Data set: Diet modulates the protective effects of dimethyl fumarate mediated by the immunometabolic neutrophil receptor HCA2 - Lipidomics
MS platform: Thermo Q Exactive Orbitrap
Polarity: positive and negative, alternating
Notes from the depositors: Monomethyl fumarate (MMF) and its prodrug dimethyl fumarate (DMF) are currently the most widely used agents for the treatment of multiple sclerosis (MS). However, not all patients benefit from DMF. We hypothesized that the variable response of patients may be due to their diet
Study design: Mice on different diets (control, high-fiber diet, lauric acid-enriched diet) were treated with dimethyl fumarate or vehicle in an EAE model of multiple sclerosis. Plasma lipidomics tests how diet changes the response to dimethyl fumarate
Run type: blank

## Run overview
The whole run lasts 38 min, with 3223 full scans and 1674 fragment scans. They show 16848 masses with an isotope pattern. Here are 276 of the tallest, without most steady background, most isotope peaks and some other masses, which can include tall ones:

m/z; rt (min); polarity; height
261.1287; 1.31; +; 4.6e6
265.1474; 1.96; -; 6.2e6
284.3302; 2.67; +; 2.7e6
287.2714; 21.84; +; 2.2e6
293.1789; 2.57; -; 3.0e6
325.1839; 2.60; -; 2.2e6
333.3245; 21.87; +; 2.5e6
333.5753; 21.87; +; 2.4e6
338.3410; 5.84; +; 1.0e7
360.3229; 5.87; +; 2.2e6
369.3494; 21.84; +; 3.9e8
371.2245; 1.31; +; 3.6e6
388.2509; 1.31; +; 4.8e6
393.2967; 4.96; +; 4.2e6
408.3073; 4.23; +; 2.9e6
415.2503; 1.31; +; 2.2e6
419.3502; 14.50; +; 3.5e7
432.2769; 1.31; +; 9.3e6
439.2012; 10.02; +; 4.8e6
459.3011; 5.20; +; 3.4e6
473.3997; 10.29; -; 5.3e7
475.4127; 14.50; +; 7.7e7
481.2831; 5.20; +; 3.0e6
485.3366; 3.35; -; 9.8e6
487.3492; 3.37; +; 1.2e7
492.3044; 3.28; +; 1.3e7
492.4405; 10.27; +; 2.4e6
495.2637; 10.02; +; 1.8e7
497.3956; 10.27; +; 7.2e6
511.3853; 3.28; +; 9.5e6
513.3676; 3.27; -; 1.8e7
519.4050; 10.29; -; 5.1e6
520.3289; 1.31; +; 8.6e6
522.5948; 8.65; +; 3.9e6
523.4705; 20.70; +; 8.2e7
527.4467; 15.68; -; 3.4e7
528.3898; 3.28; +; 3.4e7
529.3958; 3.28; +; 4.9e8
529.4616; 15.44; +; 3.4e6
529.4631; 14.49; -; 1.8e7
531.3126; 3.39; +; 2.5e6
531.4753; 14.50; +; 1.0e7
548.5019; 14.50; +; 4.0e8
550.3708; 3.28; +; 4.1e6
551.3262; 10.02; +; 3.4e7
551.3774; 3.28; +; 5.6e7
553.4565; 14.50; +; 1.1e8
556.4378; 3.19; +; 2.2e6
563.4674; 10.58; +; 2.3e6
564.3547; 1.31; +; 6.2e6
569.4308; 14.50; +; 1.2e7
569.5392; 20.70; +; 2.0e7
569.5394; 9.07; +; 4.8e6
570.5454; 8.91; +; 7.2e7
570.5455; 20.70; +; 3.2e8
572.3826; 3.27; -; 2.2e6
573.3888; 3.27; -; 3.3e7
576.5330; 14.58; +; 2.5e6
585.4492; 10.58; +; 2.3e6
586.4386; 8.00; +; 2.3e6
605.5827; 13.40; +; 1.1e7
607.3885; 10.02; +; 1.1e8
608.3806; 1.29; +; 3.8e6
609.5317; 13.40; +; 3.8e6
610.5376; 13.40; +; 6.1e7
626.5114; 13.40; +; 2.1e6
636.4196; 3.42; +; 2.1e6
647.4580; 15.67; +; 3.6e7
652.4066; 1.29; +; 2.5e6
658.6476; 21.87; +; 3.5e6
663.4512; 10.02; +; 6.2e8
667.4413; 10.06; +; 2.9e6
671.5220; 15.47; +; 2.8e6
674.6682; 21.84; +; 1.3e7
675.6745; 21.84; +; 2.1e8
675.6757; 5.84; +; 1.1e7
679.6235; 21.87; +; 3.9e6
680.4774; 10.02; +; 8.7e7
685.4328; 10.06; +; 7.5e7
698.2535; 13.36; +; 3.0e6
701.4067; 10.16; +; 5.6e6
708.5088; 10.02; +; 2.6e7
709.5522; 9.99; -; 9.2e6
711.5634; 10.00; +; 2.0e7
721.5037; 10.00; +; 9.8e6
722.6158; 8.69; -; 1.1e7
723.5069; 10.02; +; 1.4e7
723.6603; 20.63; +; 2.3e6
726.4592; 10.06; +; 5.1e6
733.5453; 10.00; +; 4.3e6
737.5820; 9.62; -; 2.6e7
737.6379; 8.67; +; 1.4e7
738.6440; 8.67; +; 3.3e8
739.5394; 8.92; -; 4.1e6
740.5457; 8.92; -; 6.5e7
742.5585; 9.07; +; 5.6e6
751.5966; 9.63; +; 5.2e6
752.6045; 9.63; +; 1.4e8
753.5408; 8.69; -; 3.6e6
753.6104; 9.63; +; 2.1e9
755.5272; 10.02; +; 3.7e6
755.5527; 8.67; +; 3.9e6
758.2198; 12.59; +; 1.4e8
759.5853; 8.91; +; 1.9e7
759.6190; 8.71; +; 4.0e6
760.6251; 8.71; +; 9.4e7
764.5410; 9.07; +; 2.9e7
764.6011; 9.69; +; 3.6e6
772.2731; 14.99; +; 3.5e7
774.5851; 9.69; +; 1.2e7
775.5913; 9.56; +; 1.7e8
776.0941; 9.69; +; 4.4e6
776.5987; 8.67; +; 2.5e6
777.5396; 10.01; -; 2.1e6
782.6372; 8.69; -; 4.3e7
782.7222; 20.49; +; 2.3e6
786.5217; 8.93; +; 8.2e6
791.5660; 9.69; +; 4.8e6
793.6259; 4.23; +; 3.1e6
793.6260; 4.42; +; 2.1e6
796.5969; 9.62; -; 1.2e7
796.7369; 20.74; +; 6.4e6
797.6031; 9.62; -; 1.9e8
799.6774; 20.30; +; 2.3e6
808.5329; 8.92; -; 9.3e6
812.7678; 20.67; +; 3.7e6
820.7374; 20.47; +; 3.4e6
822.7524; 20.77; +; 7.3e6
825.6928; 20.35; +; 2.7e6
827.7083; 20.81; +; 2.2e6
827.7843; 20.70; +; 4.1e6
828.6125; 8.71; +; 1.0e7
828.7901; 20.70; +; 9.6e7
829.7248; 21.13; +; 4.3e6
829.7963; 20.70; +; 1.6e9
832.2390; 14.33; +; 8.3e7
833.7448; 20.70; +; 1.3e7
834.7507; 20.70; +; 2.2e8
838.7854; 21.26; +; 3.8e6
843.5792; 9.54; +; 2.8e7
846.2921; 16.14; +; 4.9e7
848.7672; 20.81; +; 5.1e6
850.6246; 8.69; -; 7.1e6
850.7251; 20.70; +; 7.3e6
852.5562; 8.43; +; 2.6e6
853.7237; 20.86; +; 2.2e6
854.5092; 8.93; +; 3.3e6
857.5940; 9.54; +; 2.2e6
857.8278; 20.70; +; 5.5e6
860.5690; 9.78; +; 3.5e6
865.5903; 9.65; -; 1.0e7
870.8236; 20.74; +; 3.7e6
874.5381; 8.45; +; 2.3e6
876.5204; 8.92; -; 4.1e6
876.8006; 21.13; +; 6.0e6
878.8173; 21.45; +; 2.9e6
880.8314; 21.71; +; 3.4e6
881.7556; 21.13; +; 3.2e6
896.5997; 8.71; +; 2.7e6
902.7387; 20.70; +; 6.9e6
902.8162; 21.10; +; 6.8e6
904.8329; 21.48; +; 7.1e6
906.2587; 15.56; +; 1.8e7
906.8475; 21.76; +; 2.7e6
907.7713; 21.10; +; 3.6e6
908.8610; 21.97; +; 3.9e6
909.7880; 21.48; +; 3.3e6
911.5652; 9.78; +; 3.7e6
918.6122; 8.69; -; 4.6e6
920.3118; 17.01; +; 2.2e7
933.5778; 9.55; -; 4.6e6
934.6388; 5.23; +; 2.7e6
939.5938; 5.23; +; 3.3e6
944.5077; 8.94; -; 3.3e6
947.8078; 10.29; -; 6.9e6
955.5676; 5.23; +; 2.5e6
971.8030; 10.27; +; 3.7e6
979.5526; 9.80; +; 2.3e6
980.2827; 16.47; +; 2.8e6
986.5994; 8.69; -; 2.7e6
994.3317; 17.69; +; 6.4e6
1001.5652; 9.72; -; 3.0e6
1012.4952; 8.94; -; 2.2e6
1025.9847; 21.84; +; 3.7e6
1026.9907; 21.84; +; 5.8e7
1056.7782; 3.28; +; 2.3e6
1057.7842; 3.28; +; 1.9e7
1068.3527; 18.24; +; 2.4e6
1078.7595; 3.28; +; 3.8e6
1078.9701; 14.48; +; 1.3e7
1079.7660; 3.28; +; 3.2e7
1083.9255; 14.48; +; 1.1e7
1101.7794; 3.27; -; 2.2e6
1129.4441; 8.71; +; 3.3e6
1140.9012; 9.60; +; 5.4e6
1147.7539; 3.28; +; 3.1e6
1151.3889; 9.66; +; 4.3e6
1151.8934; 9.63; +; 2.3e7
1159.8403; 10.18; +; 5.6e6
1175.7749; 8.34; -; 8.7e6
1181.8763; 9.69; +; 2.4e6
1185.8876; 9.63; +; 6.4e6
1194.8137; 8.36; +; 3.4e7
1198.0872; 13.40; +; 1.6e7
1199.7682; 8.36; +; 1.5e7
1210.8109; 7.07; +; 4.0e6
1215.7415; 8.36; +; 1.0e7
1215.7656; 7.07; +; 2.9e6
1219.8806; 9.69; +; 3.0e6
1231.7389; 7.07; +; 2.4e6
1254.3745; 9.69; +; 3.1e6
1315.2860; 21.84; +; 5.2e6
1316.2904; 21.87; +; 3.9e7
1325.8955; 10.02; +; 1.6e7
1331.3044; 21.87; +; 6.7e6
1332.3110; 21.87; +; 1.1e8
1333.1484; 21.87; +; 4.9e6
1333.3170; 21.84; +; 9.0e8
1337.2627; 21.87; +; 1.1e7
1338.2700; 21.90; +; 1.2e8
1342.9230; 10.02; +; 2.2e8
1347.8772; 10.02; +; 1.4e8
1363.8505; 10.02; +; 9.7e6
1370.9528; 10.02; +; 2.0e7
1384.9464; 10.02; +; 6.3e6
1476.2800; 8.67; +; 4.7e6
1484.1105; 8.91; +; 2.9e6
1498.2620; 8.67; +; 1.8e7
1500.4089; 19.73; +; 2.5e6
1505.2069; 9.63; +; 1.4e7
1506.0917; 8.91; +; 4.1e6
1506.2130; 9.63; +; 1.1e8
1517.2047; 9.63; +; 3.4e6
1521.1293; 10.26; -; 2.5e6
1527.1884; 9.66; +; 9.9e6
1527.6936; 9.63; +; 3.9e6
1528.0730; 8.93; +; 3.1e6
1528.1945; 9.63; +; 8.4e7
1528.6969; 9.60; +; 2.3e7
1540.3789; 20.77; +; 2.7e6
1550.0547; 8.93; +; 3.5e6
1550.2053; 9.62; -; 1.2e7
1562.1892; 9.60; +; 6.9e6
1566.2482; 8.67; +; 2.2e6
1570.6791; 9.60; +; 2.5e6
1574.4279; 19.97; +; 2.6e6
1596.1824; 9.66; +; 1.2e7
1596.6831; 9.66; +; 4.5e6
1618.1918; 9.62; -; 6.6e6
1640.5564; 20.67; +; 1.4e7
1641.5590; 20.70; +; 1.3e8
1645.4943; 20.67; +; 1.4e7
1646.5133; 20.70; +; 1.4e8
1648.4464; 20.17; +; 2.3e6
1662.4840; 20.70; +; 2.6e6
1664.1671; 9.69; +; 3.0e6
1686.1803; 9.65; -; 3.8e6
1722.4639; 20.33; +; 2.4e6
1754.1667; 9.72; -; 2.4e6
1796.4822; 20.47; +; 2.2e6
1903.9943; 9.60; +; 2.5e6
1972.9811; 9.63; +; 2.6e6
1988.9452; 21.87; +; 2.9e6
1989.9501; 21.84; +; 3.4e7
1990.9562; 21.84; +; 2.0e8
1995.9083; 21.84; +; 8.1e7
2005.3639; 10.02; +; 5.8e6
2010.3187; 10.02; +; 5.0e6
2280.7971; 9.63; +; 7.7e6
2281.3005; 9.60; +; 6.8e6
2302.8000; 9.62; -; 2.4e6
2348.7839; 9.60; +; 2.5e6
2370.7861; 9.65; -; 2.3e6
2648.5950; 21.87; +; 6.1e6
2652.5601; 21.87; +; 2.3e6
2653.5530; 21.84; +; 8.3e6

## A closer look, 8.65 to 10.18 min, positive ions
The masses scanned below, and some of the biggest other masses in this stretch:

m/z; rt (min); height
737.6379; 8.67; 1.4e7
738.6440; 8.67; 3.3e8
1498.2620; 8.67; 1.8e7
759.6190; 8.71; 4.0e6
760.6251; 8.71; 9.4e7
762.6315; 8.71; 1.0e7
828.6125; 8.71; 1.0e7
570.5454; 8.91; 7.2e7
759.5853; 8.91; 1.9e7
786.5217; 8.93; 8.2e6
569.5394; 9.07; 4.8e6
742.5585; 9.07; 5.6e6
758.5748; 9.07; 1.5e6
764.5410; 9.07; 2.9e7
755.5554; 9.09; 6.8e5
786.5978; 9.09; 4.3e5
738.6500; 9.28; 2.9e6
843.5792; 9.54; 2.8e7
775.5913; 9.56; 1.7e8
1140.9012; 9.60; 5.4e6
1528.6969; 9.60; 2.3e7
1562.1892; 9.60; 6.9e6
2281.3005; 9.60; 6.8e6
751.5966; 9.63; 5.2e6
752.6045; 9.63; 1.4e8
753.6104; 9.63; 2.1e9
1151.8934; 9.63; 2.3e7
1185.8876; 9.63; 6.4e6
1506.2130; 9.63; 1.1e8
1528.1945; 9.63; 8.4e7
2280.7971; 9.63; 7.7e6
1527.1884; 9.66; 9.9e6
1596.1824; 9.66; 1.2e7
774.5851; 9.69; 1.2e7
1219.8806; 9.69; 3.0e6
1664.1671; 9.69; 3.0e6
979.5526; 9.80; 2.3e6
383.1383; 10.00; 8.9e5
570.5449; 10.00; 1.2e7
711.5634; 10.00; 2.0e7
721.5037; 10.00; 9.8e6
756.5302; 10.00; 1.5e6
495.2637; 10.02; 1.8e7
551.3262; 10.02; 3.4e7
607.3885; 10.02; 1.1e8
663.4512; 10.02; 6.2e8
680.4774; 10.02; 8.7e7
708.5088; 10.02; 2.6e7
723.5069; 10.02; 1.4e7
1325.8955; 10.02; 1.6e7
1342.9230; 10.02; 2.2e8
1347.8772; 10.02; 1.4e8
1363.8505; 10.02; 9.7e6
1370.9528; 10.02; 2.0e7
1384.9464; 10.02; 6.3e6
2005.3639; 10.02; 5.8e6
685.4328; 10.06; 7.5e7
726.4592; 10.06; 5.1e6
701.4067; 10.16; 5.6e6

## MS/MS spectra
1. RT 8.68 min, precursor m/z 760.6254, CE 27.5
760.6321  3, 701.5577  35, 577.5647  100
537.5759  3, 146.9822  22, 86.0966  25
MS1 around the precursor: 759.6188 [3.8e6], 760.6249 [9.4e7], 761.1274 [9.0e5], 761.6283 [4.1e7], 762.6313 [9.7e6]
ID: Probably PC O-35:1, C43H86NO7P, as [M+H]+. A better scan would help confirm this.
Peak formulas, by exact mass:
- 86.0966 C5H12N+
- 760.6321 C43H87NO7P+ precursor

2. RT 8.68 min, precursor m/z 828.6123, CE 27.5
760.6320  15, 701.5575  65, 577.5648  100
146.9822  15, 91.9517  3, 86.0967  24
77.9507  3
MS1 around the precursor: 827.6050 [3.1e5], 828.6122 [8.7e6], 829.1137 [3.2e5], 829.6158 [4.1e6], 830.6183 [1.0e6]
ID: Ion formula C44H88NNaO9P+; adduct and structure open. This ion alone may not settle the call.
Peak formulas, by exact mass:
- 86.0967 C5H12N+
- 146.9822 C2H5NaO4P+

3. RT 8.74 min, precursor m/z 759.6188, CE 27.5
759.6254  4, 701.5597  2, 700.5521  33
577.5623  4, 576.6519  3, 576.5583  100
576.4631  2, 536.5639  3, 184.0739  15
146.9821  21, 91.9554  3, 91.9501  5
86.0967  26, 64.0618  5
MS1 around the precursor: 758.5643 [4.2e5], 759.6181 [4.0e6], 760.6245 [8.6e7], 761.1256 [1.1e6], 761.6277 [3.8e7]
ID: Losses from the precursor: C3H9N to 700.5521.

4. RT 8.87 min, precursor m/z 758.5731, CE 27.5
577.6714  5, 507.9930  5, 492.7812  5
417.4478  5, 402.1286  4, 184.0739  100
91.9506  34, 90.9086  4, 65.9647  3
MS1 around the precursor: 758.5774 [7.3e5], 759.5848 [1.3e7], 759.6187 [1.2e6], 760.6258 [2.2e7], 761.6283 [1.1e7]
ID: Fragments are those of a phosphatidylcholine. Mass fits PC 34:2, C42H80NO8P, as [M+H]+. Sum composition; the individual chains are not resolved.
Peak formulas, by exact mass:
- 184.0739 C5H15NO4P+
- 417.4478 C30H57+

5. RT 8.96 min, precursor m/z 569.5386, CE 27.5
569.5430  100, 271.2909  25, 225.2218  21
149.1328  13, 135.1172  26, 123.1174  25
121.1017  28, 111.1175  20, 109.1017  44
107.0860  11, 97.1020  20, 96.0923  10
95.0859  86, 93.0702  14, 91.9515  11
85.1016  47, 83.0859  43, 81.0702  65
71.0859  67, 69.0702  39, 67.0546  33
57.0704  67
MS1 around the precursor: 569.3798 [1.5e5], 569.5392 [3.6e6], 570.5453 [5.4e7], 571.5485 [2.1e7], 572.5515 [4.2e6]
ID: Unassigned.

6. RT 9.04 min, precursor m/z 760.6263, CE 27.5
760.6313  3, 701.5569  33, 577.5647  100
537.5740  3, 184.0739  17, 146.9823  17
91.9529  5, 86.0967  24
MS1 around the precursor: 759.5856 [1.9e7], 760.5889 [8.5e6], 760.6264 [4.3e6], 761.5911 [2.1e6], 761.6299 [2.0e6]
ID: Losses from the precursor: C3H9N to 701.5569. The spectrum may be mixed.

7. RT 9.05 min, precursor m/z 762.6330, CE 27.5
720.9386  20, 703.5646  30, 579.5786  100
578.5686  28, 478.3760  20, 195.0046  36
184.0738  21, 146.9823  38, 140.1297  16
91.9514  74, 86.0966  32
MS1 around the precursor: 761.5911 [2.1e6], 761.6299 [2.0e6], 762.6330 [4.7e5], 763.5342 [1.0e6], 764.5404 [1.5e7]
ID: Losses from the precursor: C3H9N to 703.5646.

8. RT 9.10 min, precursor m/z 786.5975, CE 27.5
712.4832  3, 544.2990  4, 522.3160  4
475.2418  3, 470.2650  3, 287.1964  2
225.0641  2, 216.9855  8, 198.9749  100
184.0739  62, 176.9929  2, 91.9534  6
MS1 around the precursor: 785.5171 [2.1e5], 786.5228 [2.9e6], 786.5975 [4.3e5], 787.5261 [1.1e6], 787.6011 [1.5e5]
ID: Tentative composition C44H85NO8P+. The spectrum may be mixed.

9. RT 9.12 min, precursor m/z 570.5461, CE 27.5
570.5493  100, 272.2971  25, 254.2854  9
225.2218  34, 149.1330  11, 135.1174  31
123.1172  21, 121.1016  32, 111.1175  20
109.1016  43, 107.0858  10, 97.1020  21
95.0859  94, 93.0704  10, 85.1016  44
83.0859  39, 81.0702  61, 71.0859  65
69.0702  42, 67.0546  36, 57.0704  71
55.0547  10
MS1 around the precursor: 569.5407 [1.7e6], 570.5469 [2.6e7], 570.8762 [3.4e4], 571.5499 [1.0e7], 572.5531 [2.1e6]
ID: Ranked ion formulas (unconfirmed): C35H72NO4+ 0.87. Under C35H72NO4+: assigned ions: 272.2971 C17H38NO+, 254.2854 C17H36N+, 225.2218 C15H29O+, 149.1330 C11H17+, 135.1174 C10H15+, 123.1172 C9H15+, 121.1016 C9H13+, 111.1175 C8H15+, 109.1016 C8H13+, 107.0858 C8H11+, 97.1020 C7H13+, 95.0859 C7H11+, 93.0704 C7H9+, 85.1016 C6H13+, 83.0859 C6H11+, 81.0702 C6H9+, 71.0859 C5H11+, 69.0702 C5H9+, 67.0546 C5H7+, 57.0704 C4H9+, 55.0547 C4H7+.

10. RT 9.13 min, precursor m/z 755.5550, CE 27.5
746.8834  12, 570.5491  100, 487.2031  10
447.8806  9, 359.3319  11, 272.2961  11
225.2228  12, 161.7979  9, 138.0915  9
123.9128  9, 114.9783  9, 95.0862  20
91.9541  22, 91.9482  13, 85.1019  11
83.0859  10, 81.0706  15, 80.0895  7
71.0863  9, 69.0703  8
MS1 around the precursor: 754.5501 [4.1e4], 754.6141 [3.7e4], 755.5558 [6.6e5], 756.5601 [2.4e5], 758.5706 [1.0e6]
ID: Unknown.

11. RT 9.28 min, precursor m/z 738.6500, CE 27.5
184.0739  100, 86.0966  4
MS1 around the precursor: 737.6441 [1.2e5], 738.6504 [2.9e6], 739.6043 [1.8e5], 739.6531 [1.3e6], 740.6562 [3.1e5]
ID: Ranked ion formulas (unconfirmed): C45H89NO4P+ 0.31.

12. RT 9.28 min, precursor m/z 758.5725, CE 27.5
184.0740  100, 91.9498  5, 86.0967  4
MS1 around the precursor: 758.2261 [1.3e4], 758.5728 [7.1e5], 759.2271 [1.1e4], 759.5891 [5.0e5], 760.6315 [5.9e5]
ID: phosphatidylcholine; PC 34:2; C42H80NO8P; [M+H]+.
Peak formulas, by exact mass:
- 86.0967 C5H12N+
- 184.0740 C5H15NO4P+

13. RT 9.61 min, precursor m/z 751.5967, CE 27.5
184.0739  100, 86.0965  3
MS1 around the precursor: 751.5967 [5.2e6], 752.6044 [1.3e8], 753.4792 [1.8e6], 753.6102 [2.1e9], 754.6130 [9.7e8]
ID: No confident match or formula.

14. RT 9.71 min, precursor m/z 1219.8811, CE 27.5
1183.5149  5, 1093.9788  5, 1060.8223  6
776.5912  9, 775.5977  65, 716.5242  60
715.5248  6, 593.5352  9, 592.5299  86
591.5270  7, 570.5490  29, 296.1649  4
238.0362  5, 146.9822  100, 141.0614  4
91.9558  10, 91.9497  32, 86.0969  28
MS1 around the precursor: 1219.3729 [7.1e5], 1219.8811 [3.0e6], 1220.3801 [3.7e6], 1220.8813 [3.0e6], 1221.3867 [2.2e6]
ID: Likely multiply charged ion. This ion alone may not settle the call. The spectrum may be mixed.

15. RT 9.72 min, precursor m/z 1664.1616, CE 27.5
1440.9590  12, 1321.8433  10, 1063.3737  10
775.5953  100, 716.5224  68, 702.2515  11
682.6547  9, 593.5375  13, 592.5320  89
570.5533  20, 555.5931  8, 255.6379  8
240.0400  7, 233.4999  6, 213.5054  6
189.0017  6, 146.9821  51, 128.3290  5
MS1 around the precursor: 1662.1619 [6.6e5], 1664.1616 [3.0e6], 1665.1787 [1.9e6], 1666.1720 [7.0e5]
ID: Tentative composition C96H165N2O16P2+. This ion alone may not settle the call. Some main peaks are unassigned, so the spectrum may be mixed.

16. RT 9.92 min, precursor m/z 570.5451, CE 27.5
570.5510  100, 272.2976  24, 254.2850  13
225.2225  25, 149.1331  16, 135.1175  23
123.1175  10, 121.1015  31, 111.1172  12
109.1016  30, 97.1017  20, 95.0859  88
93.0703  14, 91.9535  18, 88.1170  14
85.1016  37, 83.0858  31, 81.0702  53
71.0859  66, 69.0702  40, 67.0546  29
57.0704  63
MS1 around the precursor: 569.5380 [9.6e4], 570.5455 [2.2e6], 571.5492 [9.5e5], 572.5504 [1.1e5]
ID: Ranked ion formulas (unconfirmed): C35H72NO4+ 0.79. Under C35H72NO4+: fragment formulas: 272.2976 C17H38NO+, 254.2850 C17H36N+, 225.2225 C15H29O+, 149.1331 C11H17+, 135.1175 C10H15+, 123.1175 C9H15+, 121.1015 C9H13+, 111.1172 C8H15+, 109.1016 C8H13+, 97.1017 C7H13+, 95.0859 C7H11+, 93.0703 C7H9+, 85.1016 C6H13+, 83.0858 C6H11+, 81.0702 C6H9+, 71.0859 C5H11+, 69.0702 C5H9+, 67.0546 C5H7+, 57.0704 C4H9+.

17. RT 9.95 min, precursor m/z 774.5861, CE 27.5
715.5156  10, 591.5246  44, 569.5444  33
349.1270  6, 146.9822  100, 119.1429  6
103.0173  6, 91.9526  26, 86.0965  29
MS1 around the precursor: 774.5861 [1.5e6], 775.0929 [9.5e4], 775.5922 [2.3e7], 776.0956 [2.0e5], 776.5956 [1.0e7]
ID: Losses from the precursor: C3H9N to 715.5156.

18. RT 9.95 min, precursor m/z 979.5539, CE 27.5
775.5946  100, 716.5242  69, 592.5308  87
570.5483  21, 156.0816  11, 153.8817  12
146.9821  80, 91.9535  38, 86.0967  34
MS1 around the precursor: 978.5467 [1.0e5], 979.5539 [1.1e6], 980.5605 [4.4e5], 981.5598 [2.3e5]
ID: No annotation.

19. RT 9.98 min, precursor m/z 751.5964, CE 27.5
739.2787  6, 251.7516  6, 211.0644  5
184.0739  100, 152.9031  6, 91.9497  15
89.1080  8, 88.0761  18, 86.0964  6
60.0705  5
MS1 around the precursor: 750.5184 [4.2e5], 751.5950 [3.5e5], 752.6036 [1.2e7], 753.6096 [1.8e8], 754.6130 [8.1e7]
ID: Not annotated.

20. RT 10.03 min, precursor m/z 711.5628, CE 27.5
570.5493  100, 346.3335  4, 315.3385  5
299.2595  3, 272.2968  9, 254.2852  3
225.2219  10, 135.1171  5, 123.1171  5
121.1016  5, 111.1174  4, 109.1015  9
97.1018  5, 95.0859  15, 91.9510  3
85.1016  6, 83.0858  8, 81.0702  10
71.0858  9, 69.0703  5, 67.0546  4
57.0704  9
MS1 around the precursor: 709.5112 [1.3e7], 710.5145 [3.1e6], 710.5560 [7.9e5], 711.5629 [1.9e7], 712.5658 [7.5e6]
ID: Losses from the precursor: C2H8NO4P to 570.5493.

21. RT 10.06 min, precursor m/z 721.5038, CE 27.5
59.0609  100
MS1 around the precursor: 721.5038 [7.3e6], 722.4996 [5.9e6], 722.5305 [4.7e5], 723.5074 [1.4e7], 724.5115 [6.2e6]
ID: Tentative composition C44H70N2O4P+. This ion alone may not settle the call.
Peak formulas, by exact mass:
- 59.0609 C2H7N2+

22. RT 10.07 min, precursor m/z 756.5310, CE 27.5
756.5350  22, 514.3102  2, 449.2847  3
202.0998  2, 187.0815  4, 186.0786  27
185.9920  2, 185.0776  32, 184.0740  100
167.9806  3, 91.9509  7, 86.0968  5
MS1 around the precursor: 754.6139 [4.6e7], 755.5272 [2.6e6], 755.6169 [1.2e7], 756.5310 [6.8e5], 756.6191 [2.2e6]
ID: Probably PC O-32:1, C40H80NO7P, as [M+K]+. This ion alone may not settle the call. The spectrum may be mixed.
Peak formulas, by exact mass:
- 86.0968 C5H12N+
- 756.5350 C40H80KNO7P+ precursor

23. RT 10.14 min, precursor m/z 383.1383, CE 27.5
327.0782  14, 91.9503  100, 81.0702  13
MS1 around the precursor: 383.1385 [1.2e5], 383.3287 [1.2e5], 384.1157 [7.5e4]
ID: Ion formula C22H24O4P+; adduct and structure open. May be an in-source fragment.

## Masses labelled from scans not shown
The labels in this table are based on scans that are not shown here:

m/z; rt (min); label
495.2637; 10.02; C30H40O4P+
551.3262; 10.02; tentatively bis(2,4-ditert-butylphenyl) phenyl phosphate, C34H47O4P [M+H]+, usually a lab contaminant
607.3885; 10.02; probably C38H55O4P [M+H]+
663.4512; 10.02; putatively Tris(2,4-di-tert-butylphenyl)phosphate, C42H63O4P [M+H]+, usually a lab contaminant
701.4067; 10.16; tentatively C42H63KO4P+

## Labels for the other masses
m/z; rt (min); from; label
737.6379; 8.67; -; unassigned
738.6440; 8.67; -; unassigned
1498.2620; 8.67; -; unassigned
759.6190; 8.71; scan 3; unassigned
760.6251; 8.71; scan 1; likely PC O-35:1, C43H86NO7P [M+H]+
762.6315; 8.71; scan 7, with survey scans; probably an isotope peak of 760.6251
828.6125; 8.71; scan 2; probably C44H88NNaO9P+
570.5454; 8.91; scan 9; unassigned
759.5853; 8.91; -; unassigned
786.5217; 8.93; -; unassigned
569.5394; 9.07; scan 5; unassigned
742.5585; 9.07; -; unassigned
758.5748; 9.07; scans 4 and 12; PC 34:2, C42H80NO8P [M+H]+
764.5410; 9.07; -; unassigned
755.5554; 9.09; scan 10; unassigned
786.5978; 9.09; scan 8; tentatively C44H85NO8P+ (the spectrum may be mixed)
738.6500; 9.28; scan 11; unassigned
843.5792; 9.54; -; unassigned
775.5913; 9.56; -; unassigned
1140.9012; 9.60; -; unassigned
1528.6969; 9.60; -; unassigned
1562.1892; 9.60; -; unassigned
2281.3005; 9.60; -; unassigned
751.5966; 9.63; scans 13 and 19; unassigned
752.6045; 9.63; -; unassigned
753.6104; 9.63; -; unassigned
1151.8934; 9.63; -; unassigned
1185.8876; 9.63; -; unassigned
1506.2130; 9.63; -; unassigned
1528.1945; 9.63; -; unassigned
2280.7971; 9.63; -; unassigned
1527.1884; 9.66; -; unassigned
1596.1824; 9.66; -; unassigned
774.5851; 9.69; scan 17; unassigned
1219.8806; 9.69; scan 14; probably a multiply charged ion
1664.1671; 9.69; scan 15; tentatively C96H165N2O16P2+ (the spectrum may be mixed)
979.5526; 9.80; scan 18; unassigned
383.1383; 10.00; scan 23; probably C22H24O4P+
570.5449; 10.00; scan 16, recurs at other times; unassigned (perhaps background, or a peak's tail)
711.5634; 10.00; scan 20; unassigned
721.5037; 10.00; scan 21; tentatively C44H70N2O4P+
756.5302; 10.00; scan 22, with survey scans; probably an isotope peak of 755.5272, and not the ion that its scan alone suggests
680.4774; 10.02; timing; probably [M+NH4]+ of the molecule that gives 663.4512 (putatively Tris(2,4-di-tert-butylphenyl)phosphate), usually a lab contaminant
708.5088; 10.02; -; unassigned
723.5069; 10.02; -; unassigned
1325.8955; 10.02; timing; probably [2M+H]+ of the molecule that gives 663.4512 (putatively Tris(2,4-di-tert-butylphenyl)phosphate), usually a lab contaminant
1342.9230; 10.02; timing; probably [2M+NH4]+ of the molecule that gives 663.4512 (putatively Tris(2,4-di-tert-butylphenyl)phosphate), usually a lab contaminant
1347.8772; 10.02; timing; probably [2M+Na]+ of the molecule that gives 663.4512 (putatively Tris(2,4-di-tert-butylphenyl)phosphate), usually a lab contaminant
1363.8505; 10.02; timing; probably [2M+K]+ of the molecule that gives 663.4512 (putatively Tris(2,4-di-tert-butylphenyl)phosphate), usually a lab contaminant
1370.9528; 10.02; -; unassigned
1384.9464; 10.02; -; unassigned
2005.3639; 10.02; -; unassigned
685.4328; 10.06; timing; probably [M+Na]+ of the molecule that gives 663.4512 (putatively Tris(2,4-di-tert-butylphenyl)phosphate), usually a lab contaminant
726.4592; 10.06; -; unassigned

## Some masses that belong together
- At 10.02 min, 7 masses probably come from one molecule, putatively Tris(2,4-di-tert-butylphenyl)phosphate (C42H63O4P), usually a lab contaminant: 663.4512 [M+H]+, 685.4328 [M+Na]+, 680.4774 [M+NH4]+, 1325.8955 [2M+H]+, 1347.8772 [2M+Na]+, 1342.9230 [2M+NH4]+ and 1363.8505 [2M+K]+.